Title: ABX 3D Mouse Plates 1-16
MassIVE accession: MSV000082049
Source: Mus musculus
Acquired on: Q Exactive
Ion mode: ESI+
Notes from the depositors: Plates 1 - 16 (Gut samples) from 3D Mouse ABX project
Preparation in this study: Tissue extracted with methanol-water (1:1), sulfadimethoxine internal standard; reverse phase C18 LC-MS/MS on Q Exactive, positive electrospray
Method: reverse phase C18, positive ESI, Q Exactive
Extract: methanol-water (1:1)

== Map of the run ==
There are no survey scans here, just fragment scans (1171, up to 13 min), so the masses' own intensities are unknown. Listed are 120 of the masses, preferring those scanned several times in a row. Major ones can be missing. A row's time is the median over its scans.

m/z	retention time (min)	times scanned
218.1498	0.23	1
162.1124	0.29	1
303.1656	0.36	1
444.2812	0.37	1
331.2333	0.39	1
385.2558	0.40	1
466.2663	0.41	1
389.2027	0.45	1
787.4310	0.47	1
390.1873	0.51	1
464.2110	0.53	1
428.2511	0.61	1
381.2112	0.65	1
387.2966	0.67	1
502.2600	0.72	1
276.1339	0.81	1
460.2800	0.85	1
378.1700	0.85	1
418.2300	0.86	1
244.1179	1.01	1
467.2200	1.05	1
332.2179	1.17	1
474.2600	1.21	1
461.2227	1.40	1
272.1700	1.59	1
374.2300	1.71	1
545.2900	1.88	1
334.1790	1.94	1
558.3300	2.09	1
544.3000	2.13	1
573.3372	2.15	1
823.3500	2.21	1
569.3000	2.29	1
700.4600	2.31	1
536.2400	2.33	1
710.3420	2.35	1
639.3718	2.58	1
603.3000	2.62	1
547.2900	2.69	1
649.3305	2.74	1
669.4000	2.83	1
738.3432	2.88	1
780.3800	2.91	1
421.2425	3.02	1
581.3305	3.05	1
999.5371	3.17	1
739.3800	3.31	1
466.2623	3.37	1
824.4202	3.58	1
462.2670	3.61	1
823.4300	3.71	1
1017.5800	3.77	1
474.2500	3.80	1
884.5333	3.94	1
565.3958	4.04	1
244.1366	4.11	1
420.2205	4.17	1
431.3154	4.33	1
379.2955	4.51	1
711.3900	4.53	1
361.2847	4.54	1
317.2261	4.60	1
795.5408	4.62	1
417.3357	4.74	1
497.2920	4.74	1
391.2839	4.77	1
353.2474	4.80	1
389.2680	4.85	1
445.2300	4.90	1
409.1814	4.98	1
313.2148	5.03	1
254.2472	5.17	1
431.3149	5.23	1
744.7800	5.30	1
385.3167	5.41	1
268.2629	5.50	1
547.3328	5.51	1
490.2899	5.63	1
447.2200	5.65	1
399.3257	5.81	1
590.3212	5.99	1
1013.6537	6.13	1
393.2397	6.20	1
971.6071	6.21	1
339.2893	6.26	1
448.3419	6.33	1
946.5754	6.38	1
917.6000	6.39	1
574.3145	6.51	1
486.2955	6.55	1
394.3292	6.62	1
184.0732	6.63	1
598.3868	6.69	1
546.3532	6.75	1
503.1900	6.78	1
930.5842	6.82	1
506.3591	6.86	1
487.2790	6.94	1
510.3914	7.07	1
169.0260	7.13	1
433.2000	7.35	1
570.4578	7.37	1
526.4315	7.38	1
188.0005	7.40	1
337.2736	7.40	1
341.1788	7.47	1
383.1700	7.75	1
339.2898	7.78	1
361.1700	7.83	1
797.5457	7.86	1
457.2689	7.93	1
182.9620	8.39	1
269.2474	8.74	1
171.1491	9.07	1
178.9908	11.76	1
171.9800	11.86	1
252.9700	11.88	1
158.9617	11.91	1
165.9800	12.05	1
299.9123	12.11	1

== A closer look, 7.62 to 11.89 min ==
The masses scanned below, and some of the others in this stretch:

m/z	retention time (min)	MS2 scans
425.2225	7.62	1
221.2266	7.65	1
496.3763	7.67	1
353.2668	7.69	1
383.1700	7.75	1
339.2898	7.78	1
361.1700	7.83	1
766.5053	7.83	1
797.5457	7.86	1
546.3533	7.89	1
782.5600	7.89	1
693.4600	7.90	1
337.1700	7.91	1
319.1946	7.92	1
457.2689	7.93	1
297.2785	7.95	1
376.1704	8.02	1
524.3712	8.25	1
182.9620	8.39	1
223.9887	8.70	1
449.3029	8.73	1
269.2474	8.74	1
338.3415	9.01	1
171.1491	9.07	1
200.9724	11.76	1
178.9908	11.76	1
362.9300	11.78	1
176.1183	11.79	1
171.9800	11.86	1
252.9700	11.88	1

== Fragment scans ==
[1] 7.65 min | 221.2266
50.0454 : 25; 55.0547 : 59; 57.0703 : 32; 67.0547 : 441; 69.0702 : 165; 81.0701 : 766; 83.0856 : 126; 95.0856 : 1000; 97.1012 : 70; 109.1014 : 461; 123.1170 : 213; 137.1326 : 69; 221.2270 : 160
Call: Composition C16H29+; not identified further. (p = 1.00).
Annotated peaks:
- 55.0547 = C4H7+ (loss of C12H22)
- 67.0547 = C5H7+ (loss of C11H22)
- 69.0702 = C5H9+ (loss of C11H20)
- 81.0701 = C6H9+ (loss of C10H20)
- 83.0856 = C6H11+ (loss of C10H18)
- 95.0856 = C7H11+ (loss of C9H18)
- 97.1012 = C7H13+ (loss of C9H16)
- 109.1014 = C8H13+ (loss of C8H16)
- 123.1170 = C9H15+ (loss of C7H14)
- 137.1326 = C10H17+ (loss of C6H12)
- 221.2270 = C16H29+ (precursor)

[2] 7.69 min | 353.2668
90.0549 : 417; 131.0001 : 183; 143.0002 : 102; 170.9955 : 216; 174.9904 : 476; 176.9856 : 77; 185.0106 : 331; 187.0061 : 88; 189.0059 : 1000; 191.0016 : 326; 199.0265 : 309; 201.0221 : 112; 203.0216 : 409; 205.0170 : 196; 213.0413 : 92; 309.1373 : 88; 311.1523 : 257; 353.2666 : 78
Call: Composition C19H38NaO4+; not identified further. This ion alone may not settle the call. Much of the strong signal is not assigned to this ion.

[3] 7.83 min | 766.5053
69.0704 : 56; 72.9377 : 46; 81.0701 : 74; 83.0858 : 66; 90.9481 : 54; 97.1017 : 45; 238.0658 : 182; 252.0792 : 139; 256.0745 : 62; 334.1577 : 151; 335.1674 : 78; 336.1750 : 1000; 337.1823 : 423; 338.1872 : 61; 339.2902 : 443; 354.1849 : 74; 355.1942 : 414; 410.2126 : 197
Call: By mass alone: 83.0858 C6H11+, 81.0701 C6H9+, 69.0704 C5H9+. No confident formula. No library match.

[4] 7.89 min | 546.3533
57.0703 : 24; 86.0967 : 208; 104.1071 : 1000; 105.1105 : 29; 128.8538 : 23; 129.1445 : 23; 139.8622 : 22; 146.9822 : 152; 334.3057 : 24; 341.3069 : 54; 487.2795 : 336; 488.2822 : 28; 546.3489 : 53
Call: C26H54NNaO7P+; most likely C26H54NO7P as [M+Na]+. No structure assigned. (p = 0.98). Class: Glycerophospholipids.
Annotated peaks:
- 86.0967 = C5H12N+
- 104.1071 = C5H14NO+
- 146.9822 = C2H5NaO4P+
- 487.2795 = C23H45NaO7P+ (loss of C3H9N)
- 546.3489 = C26H54NNaO7P+ (precursor)

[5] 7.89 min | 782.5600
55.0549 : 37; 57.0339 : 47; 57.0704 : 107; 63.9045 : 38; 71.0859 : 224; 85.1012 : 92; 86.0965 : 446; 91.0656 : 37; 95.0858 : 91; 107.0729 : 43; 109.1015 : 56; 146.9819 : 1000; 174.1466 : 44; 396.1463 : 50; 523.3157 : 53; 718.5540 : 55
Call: By mass alone: 109.1015 C8H13+, 95.0858 C7H11+, 86.0965 C5H12N+, 85.1012 C6H13+, 71.0859 C5H11+, 57.0704 C4H9+. Commonly read as 86.0965 (leucine or isoleucine immonium), though other structures fit. No confident formula. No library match.

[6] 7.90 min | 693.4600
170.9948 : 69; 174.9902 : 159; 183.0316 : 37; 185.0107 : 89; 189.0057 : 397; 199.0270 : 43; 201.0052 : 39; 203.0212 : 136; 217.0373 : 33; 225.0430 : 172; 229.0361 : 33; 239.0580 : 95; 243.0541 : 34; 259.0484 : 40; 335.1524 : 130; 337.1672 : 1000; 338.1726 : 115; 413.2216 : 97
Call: Ranked ion formulas (unconfirmed): C38H66N2O7P+, score 0.16. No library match.

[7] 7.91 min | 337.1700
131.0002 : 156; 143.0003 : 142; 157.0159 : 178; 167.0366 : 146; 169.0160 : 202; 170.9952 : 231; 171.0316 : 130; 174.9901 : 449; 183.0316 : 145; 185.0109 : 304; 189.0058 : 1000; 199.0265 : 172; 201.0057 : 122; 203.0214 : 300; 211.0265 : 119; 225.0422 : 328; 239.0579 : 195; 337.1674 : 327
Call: Reads as nickel adduct ion (NiC15H35O2S+). (p = 0.66)

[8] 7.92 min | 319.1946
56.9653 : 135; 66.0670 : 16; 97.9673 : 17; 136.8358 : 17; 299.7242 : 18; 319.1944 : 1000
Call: Reads as calcium adduct ion (CaC18H31O2+). A better scan would help confirm this. (p = 0.73)

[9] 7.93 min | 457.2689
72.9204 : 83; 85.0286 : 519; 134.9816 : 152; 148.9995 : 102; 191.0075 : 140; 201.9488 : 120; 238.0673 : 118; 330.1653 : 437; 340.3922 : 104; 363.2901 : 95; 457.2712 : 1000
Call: Composition C22H43NaO6P+; not identified further. A better scan would help confirm this.

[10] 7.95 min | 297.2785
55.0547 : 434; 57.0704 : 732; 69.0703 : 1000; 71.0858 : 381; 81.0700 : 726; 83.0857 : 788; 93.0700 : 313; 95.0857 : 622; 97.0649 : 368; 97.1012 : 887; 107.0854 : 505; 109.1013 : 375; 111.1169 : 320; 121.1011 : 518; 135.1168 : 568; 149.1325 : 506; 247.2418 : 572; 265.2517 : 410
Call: A weak lead: FA 18:1 methyl ester, C19H36O2, [M+H]+. (p = 0.65).
Annotated peaks:
- 55.0547 = C4H7+
- 57.0704 = C4H9+
- 69.0703 = C5H9+
- 71.0858 = C5H11+
- 81.0700 = C6H9+
- 83.0857 = C6H11+
- 93.0700 = C7H9+
- 95.0857 = C7H11+
- 97.0649 = C6H9O+
- 97.1012 = C7H13+
- 107.0854 = C8H11+
- 109.1013 = C8H13+ (loss of C11H24O2)
- 111.1169 = C8H15+ (loss of C11H22O2)
- 121.1011 = C9H13+
- 135.1168 = C10H15+
- 149.1325 = C11H17+
- 247.2418 = C18H31+
- 265.2517 = C18H33O+ (loss of CH4O)

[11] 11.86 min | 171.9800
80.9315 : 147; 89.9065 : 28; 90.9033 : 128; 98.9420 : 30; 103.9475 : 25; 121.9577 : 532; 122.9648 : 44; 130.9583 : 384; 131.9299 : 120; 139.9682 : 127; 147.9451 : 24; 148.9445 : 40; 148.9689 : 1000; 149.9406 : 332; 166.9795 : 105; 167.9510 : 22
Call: Likely inorganic or metal-containing ion. (p = 0.80)

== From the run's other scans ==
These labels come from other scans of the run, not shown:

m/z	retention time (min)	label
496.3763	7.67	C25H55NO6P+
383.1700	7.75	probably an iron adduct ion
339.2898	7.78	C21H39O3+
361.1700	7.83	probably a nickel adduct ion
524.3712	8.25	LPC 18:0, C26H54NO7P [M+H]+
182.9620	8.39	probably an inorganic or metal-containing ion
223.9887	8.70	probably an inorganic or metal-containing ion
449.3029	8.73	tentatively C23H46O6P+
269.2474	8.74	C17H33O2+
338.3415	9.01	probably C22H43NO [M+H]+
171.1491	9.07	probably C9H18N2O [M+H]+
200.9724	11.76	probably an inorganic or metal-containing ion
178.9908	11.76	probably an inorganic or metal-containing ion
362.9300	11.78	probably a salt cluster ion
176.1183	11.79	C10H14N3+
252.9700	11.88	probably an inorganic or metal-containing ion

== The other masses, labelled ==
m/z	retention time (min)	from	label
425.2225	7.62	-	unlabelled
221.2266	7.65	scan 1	C16H29+
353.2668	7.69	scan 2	probably C19H38NaO4+ (the spectrum may be mixed)
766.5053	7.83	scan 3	unlabelled
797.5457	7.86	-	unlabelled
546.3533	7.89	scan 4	probably C26H54NO7P [M+Na]+
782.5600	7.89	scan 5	unlabelled
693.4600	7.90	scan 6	unlabelled
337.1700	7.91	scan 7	probably a nickel adduct ion
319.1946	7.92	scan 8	probably a calcium adduct ion
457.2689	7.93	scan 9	probably C22H43NaO6P+
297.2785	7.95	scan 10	tentatively FA 18:1 methyl ester, C19H36O2 [M+H]+
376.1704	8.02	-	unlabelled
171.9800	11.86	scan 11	probably an inorganic or metal-containing ion